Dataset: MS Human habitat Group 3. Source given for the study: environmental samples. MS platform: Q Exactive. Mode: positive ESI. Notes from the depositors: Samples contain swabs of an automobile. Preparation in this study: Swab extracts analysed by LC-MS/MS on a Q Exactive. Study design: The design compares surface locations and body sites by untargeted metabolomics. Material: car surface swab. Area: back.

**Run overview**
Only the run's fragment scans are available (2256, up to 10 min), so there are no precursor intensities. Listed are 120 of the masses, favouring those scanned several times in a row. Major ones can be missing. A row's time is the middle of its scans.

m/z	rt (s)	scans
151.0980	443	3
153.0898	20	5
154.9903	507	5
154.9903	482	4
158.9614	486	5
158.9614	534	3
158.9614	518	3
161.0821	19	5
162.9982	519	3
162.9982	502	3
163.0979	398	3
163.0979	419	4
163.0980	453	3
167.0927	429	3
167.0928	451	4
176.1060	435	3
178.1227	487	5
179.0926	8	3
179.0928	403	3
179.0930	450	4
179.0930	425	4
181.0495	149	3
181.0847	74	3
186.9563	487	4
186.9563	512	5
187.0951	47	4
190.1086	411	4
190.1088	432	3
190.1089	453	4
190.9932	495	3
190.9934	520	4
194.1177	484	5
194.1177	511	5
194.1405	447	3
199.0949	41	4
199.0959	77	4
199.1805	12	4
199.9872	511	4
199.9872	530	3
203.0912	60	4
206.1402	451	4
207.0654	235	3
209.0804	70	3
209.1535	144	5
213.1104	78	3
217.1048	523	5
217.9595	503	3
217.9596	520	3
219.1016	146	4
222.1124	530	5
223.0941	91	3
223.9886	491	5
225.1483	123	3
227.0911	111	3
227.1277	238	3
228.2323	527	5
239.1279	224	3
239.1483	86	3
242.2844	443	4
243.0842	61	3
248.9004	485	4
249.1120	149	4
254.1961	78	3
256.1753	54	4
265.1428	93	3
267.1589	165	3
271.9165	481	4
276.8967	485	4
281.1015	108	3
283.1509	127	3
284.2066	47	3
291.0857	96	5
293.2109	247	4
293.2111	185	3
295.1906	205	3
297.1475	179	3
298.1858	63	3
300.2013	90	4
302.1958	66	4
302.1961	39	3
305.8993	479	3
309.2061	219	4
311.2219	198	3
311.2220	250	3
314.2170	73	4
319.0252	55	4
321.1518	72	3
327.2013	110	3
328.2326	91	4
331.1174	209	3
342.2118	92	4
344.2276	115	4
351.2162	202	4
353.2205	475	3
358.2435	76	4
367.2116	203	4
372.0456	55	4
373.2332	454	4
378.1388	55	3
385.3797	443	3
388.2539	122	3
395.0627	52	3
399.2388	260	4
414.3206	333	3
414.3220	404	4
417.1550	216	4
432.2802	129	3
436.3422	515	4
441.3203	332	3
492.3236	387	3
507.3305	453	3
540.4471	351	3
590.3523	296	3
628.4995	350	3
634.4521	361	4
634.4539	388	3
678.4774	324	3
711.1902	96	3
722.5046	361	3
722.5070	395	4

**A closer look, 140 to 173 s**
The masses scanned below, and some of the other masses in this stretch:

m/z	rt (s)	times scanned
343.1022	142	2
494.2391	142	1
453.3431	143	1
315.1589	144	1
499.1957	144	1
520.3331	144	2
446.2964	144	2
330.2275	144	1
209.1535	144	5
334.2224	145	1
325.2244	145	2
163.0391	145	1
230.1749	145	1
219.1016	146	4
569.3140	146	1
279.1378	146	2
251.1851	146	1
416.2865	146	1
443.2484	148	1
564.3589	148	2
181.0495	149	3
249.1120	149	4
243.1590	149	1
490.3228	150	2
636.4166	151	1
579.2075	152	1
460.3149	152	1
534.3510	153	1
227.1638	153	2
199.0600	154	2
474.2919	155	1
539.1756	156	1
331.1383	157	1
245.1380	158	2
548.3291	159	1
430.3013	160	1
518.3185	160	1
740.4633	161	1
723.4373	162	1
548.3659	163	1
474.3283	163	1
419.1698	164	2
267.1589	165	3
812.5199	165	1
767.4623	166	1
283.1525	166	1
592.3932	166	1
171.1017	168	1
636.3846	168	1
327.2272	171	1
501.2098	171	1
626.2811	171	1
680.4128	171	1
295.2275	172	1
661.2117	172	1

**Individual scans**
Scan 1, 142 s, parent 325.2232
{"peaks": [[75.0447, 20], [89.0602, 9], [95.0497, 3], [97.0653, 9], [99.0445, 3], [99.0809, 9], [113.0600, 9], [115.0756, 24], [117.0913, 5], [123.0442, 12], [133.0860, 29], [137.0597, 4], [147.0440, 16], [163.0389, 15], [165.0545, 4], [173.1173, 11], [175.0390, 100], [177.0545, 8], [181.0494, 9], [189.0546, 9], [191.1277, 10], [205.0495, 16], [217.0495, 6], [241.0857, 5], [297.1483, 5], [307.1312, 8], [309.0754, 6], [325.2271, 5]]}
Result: Ion formula probably C15H33O7+. A better scan would help confirm this.

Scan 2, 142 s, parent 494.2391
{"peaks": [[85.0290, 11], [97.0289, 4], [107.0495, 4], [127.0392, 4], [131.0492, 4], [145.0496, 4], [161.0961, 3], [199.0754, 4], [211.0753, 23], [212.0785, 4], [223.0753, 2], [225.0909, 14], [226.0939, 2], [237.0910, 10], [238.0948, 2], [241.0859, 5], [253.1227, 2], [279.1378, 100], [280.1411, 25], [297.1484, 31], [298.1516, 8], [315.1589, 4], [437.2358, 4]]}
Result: C25H36NO9+; most likely C25H32O9 as [M+NH4]+. No structure assigned.

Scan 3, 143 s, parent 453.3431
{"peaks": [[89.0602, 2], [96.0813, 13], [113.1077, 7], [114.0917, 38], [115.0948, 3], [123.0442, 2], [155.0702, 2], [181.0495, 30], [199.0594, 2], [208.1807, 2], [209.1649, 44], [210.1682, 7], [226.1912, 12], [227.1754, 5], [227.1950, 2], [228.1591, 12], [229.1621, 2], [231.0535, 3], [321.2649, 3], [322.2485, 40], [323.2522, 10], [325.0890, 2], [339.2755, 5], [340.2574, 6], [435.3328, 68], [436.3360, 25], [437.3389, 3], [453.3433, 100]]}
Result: Ion formula C24H45N4O4+; adduct and structure open.
Peak formulas, by exact mass: 453.3433 = C24H45N4O4+ (precursor); 435.3328 = C24H43N4O3+ (H2O lost); 339.2755 = C18H35N4O2+ (C6H10O2 lost); 322.2485 = C18H32N3O2+ (C6H13NO2 lost); 321.2649 = C18H33N4O+ (C6H12O3 lost); 228.1591 = C12H22NO3+; 227.1754 = C12H23N2O2+; 226.1912 = C12H24N3O+; 209.1649 = C12H21N2O+; 181.0495 = C9H9O4+; 114.0917 = C6H12NO+; 113.1077 = C6H13N2+; 96.0813 = C6H10N+

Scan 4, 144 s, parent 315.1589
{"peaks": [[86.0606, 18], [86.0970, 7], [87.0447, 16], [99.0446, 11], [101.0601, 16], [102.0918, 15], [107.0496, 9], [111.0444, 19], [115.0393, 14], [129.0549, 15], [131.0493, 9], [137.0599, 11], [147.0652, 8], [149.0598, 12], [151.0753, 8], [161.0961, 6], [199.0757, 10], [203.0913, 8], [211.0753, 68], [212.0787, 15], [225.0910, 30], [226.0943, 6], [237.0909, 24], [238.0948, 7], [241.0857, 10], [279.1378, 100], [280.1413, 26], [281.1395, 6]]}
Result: Ion formula C19H23O4+; adduct and structure open. A better scan would help confirm this.
Peak formulas, by exact mass: 279.1378 = C19H19O2+ (2 H2O lost); 241.0857 = C15H13O3+ (C4H10O lost); 237.0909 = C16H13O2+; 225.0910 = C15H13O2+ (C4H10O2 lost); 211.0753 = C14H11O2+ (C5H12O2 lost); 199.0757 = C13H11O2+ (C6H12O2 lost); 161.0961 = C11H13O+ (C8H10O3 lost); 151.0753 = C9H11O2+ (C10H12O2 lost); 149.0598 = C9H9O2+ (C10H14O2 lost); 147.0652 = C6H11O4+ (C13H12 lost); 137.0599 = C8H9O2+ (C11H14O2 lost); 131.0493 = C9H7O+ (C10H16O3 lost); 129.0549 = C6H9O3+ (C13H14O lost); 115.0393 = C5H7O3+; 111.0444 = C6H7O2+; 107.0496 = C7H7O+; 101.0601 = C5H9O2+; 99.0446 = C5H7O2+; 87.0447 = C4H7O2+

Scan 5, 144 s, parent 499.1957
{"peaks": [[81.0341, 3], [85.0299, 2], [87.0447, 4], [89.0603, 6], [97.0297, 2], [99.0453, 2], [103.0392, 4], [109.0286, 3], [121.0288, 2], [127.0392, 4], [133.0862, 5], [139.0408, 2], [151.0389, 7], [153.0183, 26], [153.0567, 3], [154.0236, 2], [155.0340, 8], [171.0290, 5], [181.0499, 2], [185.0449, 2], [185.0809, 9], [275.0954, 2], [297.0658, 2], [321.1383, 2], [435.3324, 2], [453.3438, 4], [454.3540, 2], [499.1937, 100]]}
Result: Appears at about the same time as scan 2, and the two masses fit one molecule, C25H32O9, as [M+NH4]+ there and [M+Na]+ here. That would make the ion C25H32NaO9+.
Peak formulas, by exact mass: 499.1937 = C25H32NaO9+ (precursor); 185.0809 = C9H13O4+; 185.0449 = C8H9O5+; 181.0499 = C9H9O4+; 171.0290 = C7H7O5+; 155.0340 = C7H7O4+; 153.0183 = C7H5O4+; 151.0389 = C8H7O3+; 127.0392 = C6H7O3+; 121.0288 = C7H5O2+; 109.0286 = C6H5O2+; 103.0392 = C4H7O3+; 89.0603 = C4H9O2+; 87.0447 = C4H7O2+; 81.0341 = C5H5O+

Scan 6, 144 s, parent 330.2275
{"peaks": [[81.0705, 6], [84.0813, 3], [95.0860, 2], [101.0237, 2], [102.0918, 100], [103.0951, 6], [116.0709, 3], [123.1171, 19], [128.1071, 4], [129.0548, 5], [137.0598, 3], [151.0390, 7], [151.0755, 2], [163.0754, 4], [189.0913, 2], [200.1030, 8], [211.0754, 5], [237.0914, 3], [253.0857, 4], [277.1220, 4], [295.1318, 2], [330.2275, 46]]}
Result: C17H32NO5+; most likely C17H31NO5 as [M+H]+. No structure assigned. Likely class: Fatty Acyls.
Candidates for C17H31NO5 [M+H]+, with the chance of each: CCOC(=O)CCC(=O)OC1CC(C)(C)N(CCO)C(C)(C)C1 (in silico): 0.20; CCOC(=O)CCC(=O)OC(C)N1C(C)(C)CC(O)CC1(C)C: 0.03; other: 0.77
Peak formulas, by exact mass: 330.2275 = C17H32NO5+ (precursor); 163.0754 = C10H11O2+; 151.0390 = C8H7O3+; 129.0548 = C6H9O3+; 128.1071 = C7H14NO+; 123.1171 = C9H15+; 102.0918 = C5H12NO+; 81.0705 = C6H9+

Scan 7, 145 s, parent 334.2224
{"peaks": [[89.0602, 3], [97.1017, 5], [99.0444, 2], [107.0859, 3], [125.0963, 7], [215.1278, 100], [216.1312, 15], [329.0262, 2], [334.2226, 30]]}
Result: Ion formula C16H32NO6+; adduct and structure open. A better scan would help confirm this.
Peak formulas, by exact mass: 334.2226 = C16H32NO6+ (precursor); 215.1278 = C11H19O4+ (C5H13NO2 lost); 125.0963 = C8H13O+; 97.1017 = C7H13+

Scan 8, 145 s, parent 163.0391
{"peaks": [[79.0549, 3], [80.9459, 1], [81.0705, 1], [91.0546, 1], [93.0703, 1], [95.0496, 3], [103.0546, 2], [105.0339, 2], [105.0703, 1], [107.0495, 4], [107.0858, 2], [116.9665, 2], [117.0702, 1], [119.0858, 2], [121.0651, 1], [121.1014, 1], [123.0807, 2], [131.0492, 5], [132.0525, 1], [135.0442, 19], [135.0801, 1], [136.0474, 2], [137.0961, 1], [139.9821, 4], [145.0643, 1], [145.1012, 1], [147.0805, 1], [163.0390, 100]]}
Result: Ion formula C9H7O3+; adduct and structure open.
Peak formulas, by exact mass: 163.0390 = C9H7O3+ (precursor); 135.0442 = C8H7O2+ (CO lost); 107.0495 = C7H7O+ (C2O2 lost); 105.0339 = C7H5O+ (C2H2O2 lost); 91.0546 = C7H7+ (C2O3 lost); 79.0549 = C6H7+ (C3O3 lost)

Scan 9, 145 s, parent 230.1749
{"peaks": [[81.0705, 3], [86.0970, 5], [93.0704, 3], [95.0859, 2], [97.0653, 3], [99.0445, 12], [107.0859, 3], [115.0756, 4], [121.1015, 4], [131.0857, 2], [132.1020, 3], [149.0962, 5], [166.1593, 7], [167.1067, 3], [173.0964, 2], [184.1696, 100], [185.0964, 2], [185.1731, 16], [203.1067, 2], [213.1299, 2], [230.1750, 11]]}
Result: C12H24NO3+; most likely C12H23NO3 as [M+H]+. No structure assigned. Likely class: Carboxylic acids and derivatives.
Peak formulas, by exact mass: 230.1750 = C12H24NO3+ (precursor); 184.1696 = C11H22NO+ (CH2O2 lost); 166.1593 = C11H20N+ (CH2O2 + H2O lost); 149.0962 = C10H13O+; 99.0445 = C5H7O2+ (C7H17NO lost); 86.0970 = C5H12N+ (C7H12O3 lost)

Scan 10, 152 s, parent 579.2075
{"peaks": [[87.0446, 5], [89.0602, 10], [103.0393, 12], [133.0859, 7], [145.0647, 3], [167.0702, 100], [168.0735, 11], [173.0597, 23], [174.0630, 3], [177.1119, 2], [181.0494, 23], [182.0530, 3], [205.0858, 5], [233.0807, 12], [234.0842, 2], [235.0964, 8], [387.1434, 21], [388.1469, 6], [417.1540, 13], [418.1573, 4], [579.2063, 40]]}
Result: Ion formula C28H35O13+; adduct and structure open. Likely class: Lignan glycosides.
Candidates for C28H36O14 [M+H-H2O]+, with the chance of each: COc1cc(C2OCC3(OC4OC(CO)C(O)C(O)C4O)C(c4cc(OC)c(O)c(OC)c4)OCC23)cc(OC)c1O: 0.15; other: 0.85
Peak formulas, by exact mass: 579.2063 = C28H35O13+ (precursor); 417.1540 = C22H25O8+ (C6H10O5 lost); 387.1434 = C21H23O7+ (C7H12O6 lost); 235.0964 = C13H15O4+; 233.0807 = C13H13O4+; 205.0858 = C12H13O3+; 181.0494 = C9H9O4+; 173.0597 = C11H9O2+; 167.0702 = C9H11O3+; 103.0393 = C4H7O3+; 89.0602 = C4H9O2+; 87.0446 = C4H7O2+

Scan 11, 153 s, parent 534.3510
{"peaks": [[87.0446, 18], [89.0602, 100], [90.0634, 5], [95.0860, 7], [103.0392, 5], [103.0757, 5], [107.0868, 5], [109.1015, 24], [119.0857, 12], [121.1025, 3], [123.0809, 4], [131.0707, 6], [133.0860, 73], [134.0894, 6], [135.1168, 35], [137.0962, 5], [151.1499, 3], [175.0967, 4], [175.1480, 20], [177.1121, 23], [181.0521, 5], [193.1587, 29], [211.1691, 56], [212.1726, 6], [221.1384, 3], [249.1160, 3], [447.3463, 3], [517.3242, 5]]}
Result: C23H52NO12+; most likely C23H48O12 as [M+NH4]+. No structure assigned. Likely class: Organooxygen compounds.
Candidates for C23H48O12 [M+NH4]+, with the chance of each: COCCOCCOCCOCCOCCOCCOCCOCCOCCOCCOCCO: 0.13; CC(O)COCCOCCOCCOCCOCCOCCOCCOCCOCCOCCO: 0.04; other: 0.83
Peak formulas, by exact mass: 517.3242 = C23H49O12+ (NH3 lost); 211.1691 = C13H23O2+; 193.1587 = C13H21O+; 175.1480 = C13H19+; 175.0967 = C8H15O4+; 137.0962 = C9H13O+; 135.1168 = C10H15+; 131.0707 = C6H11O3+; 119.0857 = C9H11+; 109.1015 = C8H13+; 103.0757 = C5H11O2+; 103.0392 = C4H7O3+; 95.0860 = C7H11+; 89.0602 = C4H9O2+; 87.0446 = C4H7O2+

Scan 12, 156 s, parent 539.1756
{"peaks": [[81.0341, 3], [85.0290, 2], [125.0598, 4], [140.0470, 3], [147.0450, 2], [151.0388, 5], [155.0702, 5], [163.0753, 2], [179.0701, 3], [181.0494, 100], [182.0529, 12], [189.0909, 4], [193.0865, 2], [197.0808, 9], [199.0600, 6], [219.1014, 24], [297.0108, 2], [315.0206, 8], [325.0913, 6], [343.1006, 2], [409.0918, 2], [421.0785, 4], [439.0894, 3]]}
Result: C25H31O13+; most likely C25H30O13 as [M+H]+. No structure assigned. Likely class: Tannins.
Candidates for C25H30O13 [M+H]+, with the chance of each: COc1cc(C(=O)CCO)ccc1OC1OC(COC(=O)c2cc(OC)c(O)c(OC)c2)C(O)C(O)C1O (in silico): 0.09; COc1cc(C(=O)CCOC2OC(COC(=O)c3cc(OC)c(O)c(OC)c3)C(O)C(O)C2O)ccc1O (in silico): 0.03; other: 0.88
Peak formulas, by exact mass: 421.0785 = C19H17O11+ (C6H14O2 lost); 325.0913 = C15H17O8+; 315.0206 = C8H11O13+; 219.1014 = C13H15O3+; 199.0600 = C9H11O5+; 197.0808 = C10H13O4+; 181.0494 = C9H9O4+; 155.0702 = C8H11O3+; 151.0388 = C8H7O3+

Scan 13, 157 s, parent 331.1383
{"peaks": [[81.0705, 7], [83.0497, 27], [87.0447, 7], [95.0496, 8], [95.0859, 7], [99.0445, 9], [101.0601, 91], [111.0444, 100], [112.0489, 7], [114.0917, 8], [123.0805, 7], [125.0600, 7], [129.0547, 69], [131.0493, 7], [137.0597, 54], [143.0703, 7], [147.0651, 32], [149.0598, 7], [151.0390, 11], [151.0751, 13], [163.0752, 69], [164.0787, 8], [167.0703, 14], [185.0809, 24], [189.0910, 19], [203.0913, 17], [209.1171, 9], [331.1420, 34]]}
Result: C15H23O8+; most likely C15H22O8 as [M+H]+. No structure assigned.
Peak formulas, by exact mass: 331.1420 = C15H23O8+ (precursor); 209.1171 = C12H17O3+ (C3H6O5 lost); 203.0913 = C9H15O5+ (C6H8O3 lost); 189.0910 = C12H13O2+; 185.0809 = C9H13O4+ (C6H10O4 lost); 167.0703 = C9H11O3+ (C6H12O5 lost); 163.0752 = C10H11O2+ (C5H12O6 lost); 151.0751 = C9H11O2+ (C6H12O6 lost); 151.0390 = C8H7O3+ (C7H16O5 lost); 149.0598 = C9H9O2+ (C6H14O6 lost); 147.0651 = C6H11O4+ (C9H12O4 lost); 143.0703 = C7H11O3+ (C8H12O5 lost); 137.0597 = C8H9O2+ (C7H14O6 lost); 131.0493 = C9H7O+; 129.0547 = C6H9O3+; 125.0600 = C7H9O2+; 123.0805 = C8H11O+; 111.0444 = C6H7O2+; 101.0601 = C5H9O2+; 99.0445 = C5H7O2+; 95.0859 = C7H11+; 95.0496 = C6H7O+; 87.0447 = C4H7O2+; 83.0497 = C5H7O+; 81.0705 = C6H9+

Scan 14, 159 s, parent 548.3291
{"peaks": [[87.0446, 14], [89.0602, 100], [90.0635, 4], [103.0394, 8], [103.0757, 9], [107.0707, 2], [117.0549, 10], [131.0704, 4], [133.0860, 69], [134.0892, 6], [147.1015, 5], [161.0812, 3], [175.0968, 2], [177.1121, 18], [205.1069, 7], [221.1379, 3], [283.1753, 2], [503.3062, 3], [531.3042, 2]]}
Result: C23H50NO13+; most likely C23H46O13 as [M+NH4]+. No structure assigned. Likely class: Carboxylic acids and derivatives.
Candidates for C23H46O13 [M+NH4]+, with the chance of each: O=C(O)CCOCCOCCOCCOCCOCCOCCOCCOCCOCCOCCO: 0.20; COC(=O)COCCOCCOCCOCCOCCOCCOCCOCCOCCOCCO: 0.12; O=COCCOCCOCCOCCOCCOCCOCCOCCOCCOCCOCCO (in silico): 0.11; other: 0.57
Peak formulas, by exact mass: 205.1069 = C9H17O5+; 147.1015 = C7H15O3+; 131.0704 = C6H11O3+; 117.0549 = C5H9O3+; 103.0757 = C5H11O2+; 103.0394 = C4H7O3+; 89.0602 = C4H9O2+; 87.0446 = C4H7O2+

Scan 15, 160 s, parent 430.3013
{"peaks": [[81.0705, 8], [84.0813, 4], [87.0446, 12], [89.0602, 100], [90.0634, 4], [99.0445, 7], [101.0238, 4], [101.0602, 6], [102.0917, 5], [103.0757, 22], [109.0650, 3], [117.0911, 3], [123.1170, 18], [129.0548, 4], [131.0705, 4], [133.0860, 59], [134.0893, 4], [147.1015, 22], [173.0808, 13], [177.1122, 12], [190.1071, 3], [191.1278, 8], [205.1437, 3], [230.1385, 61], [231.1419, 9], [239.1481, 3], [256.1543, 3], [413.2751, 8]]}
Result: Ion formula C19H44NO9+; adduct and structure open. Likely class: Organooxygen compounds.
Peak formulas, by exact mass: 413.2751 = C19H41O9+ (NH3 lost); 230.1385 = C11H20NO4+; 191.1278 = C9H19O4+; 173.0808 = C8H13O4+; 147.1015 = C7H15O3+; 131.0705 = C6H11O3+; 129.0548 = C6H9O3+; 123.1170 = C9H15+; 103.0757 = C5H11O2+; 101.0602 = C5H9O2+; 99.0445 = C5H7O2+; 89.0602 = C4H9O2+; 87.0446 = C4H7O2+; 81.0705 = C6H9+

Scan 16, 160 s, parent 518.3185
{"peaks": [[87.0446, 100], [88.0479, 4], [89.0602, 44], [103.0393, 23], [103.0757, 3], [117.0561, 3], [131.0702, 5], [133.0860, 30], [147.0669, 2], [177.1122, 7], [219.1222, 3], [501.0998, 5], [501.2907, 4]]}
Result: C22H48NO12+; most likely C22H44O12 as [M+NH4]+. No structure assigned. Likely class: Carboxylic acids and derivatives.
Candidates for C22H44O12 [M+NH4]+, with the chance of each: CC(=O)OCCOCCOCCOCCOCCOCCOCCOCCOCCOCCO (in silico): 0.21; COC(=O)CCOCCOCCOCCOCCOCCOCCOCCOCCOCCO: 0.03; other: 0.76
Peak formulas, by exact mass: 501.2907 = C22H45O12+ (NH3 lost); 131.0702 = C6H11O3+; 103.0393 = C4H7O3+; 89.0602 = C4H9O2+; 87.0446 = C4H7O2+

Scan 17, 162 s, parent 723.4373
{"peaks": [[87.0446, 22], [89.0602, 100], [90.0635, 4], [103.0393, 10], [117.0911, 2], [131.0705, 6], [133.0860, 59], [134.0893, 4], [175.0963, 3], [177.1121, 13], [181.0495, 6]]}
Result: HO-PEG16-OH, OCCOCCOCCOCCOCCOCCOCCOCCOCCOCCOCCOCCOCCOCCOCCOCCO; C32H66O17, [M+H]+. No standard was run. Likely class: Organooxygen compounds.
Candidates for C32H66O17 [M+H]+, with the chance of each: HO-PEG16-OH, OCCOCCOCCOCCOCCOCCOCCOCCOCCOCCOCCOCCOCCOCCOCCOCCO: 0.94; other: 0.06
Peak formulas, by exact mass: 181.0495 = C9H9O4+; 131.0705 = C6H11O3+; 103.0393 = C4H7O3+; 89.0602 = C4H9O2+; 87.0446 = C4H7O2+

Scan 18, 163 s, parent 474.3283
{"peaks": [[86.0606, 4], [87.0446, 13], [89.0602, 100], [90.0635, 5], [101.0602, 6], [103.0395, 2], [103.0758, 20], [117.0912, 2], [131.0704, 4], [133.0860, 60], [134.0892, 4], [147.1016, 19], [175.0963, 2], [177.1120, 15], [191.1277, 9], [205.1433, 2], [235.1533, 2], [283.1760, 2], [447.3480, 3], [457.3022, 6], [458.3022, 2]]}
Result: C21H48NO10+; most likely C21H44O10 as [M+NH4]+. No structure assigned. Likely class: Organooxygen compounds.
Candidates for C21H44O10 [M+NH4]+, with the chance of each: CCOCCOCCOCCOCCOCCOCCOCCOCCOCCOC: 0.12; other: 0.88
Peak formulas, by exact mass: 457.3022 = C21H45O10+ (NH3 lost); 191.1277 = C9H19O4+; 147.1016 = C7H15O3+; 131.0704 = C6H11O3+; 103.0758 = C5H11O2+; 101.0602 = C5H9O2+; 89.0602 = C4H9O2+; 87.0446 = C4H7O2+

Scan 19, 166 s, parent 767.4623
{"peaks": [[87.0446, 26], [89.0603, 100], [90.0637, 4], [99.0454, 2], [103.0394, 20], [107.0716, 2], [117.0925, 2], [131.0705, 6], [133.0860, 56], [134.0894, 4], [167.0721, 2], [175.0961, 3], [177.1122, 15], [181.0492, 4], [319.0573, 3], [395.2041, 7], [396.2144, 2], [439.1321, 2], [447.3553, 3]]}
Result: Likely HO-PEG17-OH, OCCOCCOCCOCCOCCOCCOCCOCCOCCOCCOCCOCCOCCOCCOCCOCCOCCO (C34H70O18, [M+H]+). Likely class: Organooxygen compounds.
Candidates for C34H70O18 [M+H]+, with the chance of each: HO-PEG17-OH, OCCOCCOCCOCCOCCOCCOCCOCCOCCOCCOCCOCCOCCOCCOCCOCCOCCO: 0.79; other: 0.21
Peak formulas, by exact mass: 131.0705 = C6H11O3+; 103.0394 = C4H7O3+; 89.0603 = C4H9O2+; 87.0446 = C4H7O2+

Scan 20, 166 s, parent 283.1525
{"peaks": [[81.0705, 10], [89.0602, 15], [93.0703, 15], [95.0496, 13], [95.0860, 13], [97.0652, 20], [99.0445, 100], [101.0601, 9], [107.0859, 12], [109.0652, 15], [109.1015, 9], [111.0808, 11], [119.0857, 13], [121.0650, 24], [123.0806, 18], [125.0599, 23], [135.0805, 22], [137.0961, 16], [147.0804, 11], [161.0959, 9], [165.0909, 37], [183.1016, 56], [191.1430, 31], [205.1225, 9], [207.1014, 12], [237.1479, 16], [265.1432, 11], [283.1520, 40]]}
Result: Ion formula C15H23O5+; adduct and structure open.
Candidates for C15H22O5 [M+H]+, with the chance of each: 2,5,8,11,14-Pentadecanepentone, CC(=O)CCC(=O)CCC(=O)CCC(=O)CCC(C)=O: 0.13; 4,4-bis(2-oxopropyl)nonane-2,5,8-trione, CC(=O)CCC(=O)C(CC(C)=O)(CC(C)=O)CC(C)=O: 0.07; other: 0.80
Peak formulas, by exact mass: 283.1520 = C15H23O5+ (precursor); 265.1432 = C15H21O4+ (H2O lost); 237.1479 = C14H21O3+ (CH2O2 lost); 207.1014 = C12H15O3+ (C3H8O2 lost); 205.1225 = C13H17O2+ (C2H6O3 lost); 191.1430 = C13H19O+ (C2H4O4 lost); 183.1016 = C10H15O3+ (C5H8O2 lost); 165.0909 = C10H13O2+ (C5H10O3 lost); 161.0959 = C11H13O+ (C4H10O4 lost); 147.0804 = C10H11O+ (C5H12O4 lost); 137.0961 = C9H13O+ (C6H10O4 lost); 125.0599 = C7H9O2+ (C8H14O3 lost); 123.0806 = C8H11O+ (C7H12O4 lost); 121.0650 = C8H9O+ (C7H14O4 lost); 119.0857 = C9H11+ (C6H12O5 lost); 111.0808 = C7H11O+ (C8H12O4 lost); 109.1015 = C8H13+ (C7H10O5 lost); 109.0652 = C7H9O+ (C8H14O4 lost); 107.0859 = C8H11+ (C7H12O5 lost); 101.0601 = C5H9O2+ (C10H14O3 lost); 99.0445 = C5H7O2+ (C10H16O3 lost); 97.0652 = C6H9O+ (C9H14O4 lost); 95.0860 = C7H11+ (C8H12O5 lost); 95.0496 = C6H7O+ (C9H16O4 lost); 93.0703 = C7H9+ (C8H14O5 lost); 89.0602 = C4H9O2+ (C11H14O3 lost); 81.0705 = C6H9+

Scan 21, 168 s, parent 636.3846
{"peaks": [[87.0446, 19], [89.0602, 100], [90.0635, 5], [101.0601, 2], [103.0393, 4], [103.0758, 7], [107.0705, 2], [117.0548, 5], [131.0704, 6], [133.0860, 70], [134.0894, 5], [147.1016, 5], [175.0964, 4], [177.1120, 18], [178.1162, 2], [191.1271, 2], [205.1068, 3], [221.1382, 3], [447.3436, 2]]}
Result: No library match. Candidate ion formulas, none certain: C33H54N3O9+ 0.31. Low-mass fragments fit 147.1016 C7H15O3+, 131.0704 C6H11O3+, 103.0758 C5H11O2+, 89.0602 C4H9O2+, 87.0446 C4H7O2+. Often a marker: 89.0602 (polyethylene glycol unit); isomers are possible.

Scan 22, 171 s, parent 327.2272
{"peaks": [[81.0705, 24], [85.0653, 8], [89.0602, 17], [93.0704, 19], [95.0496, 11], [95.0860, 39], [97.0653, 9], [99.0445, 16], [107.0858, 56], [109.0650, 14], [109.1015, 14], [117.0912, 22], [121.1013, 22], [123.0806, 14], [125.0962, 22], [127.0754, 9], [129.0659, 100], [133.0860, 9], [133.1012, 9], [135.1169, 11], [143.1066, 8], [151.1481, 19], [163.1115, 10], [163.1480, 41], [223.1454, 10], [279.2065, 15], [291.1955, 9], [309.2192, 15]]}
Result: Ion formula C17H31N2O4+; adduct and structure open.
Peak formulas, by exact mass: 279.2065 = C16H27N2O2+ (CH4O2 lost); 223.1454 = C12H19N2O2+ (C5H12O2 lost); 163.1480 = C12H19+ (C5H12N2O4 lost); 163.1115 = C11H15O+ (C6H16N2O3 lost); 151.1481 = C11H19+ (C6H12N2O4 lost); 143.1066 = C8H15O2+ (C9H16N2O2 lost); 135.1169 = C10H15+ (C7H16N2O4 lost); 129.0659 = C5H9N2O2+ (C12H22O2 lost); 127.0754 = C7H11O2+; 125.0962 = C8H13O+; 123.0806 = C8H11O+; 121.1013 = C9H13+; 117.0912 = C6H13O2+; 109.1015 = C8H13+; 109.0650 = C7H9O+; 107.0858 = C8H11+; 99.0445 = C5H7O2+; 97.0653 = C6H9O+; 95.0860 = C7H11+; 95.0496 = C6H7O+; 93.0704 = C7H9+; 85.0653 = C5H9O+; 81.0705 = C6H9+

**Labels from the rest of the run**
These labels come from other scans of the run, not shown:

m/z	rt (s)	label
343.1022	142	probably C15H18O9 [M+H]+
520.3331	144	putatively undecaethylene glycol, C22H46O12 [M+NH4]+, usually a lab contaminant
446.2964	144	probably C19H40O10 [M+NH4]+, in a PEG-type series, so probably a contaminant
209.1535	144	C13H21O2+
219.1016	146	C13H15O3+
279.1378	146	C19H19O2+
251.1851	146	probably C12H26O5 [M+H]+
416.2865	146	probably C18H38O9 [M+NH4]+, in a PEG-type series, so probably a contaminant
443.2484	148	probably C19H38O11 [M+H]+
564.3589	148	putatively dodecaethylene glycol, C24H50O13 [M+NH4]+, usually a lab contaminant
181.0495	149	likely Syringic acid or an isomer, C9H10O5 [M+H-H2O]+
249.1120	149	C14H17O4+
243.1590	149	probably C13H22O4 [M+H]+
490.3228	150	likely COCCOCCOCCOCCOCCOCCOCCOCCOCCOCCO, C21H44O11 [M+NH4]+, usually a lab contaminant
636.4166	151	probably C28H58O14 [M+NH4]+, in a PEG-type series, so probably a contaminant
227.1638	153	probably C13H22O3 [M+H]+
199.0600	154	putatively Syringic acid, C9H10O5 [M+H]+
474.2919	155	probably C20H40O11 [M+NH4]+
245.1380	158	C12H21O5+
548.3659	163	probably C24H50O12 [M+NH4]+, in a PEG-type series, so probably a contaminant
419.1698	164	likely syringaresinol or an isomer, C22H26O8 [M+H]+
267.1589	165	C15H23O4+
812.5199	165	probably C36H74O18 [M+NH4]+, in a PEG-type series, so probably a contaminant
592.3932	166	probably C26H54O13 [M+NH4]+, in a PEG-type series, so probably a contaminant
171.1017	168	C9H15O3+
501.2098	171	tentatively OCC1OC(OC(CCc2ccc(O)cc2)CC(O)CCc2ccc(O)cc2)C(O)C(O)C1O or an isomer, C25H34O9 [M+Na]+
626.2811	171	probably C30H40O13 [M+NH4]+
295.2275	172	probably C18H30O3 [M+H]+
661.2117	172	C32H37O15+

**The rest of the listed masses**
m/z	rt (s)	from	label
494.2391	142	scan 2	probably C25H32O9 [M+NH4]+
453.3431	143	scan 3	C24H45N4O4+
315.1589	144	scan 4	probably C19H23O4+
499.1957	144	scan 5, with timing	probably [M+Na]+ of the molecule that gives 494.2391 (C25H32O9)
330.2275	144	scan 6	probably C17H31NO5 [M+H]+
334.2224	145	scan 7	probably C16H32NO6+
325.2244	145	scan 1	tentatively C15H33O7+
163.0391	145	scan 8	C9H7O3+
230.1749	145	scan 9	probably C12H23NO3 [M+H]+
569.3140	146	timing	probably [M+Na]+ of the molecule that gives 564.3589 (putatively dodecaethylene glycol), usually a lab contaminant
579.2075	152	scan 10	C28H35O13+
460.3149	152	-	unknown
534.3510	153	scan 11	probably C23H48O12 [M+NH4]+
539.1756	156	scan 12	probably C25H30O13 [M+H]+
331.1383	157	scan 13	probably C15H22O8 [M+H]+
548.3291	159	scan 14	probably C23H46O13 [M+NH4]+
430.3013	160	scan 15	C19H44NO9+
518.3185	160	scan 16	probably C22H44O12 [M+NH4]+
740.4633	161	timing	probably [M+NH4]+ of the molecule that gives 723.4373 (HO-PEG16-OH), usually a lab contaminant
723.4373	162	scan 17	HO-PEG16-OH, C32H66O17 [M+H]+, usually a lab contaminant
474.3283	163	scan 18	probably C21H44O10 [M+NH4]+
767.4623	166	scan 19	likely HO-PEG17-OH, C34H70O18 [M+H]+, usually a lab contaminant
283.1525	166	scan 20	C15H23O5+
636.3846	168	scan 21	unknown
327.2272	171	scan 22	C17H31N2O4+
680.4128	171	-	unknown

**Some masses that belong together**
- At 142 s, 2 masses probably come from one molecule, C25H32O9: 494.2391 [M+NH4]+ and 499.1957 [M+Na]+.
- At 148 s, 2 masses probably come from one molecule, putatively dodecaethylene glycol (C24H50O13), usually a lab contaminant: 564.3589 [M+NH4]+ and 569.3140 [M+Na]+.
- At 162 s, 2 masses probably come from one molecule, HO-PEG16-OH (C32H66O17), usually a lab contaminant: 723.4373 [M+H]+ and 740.4633 [M+NH4]+.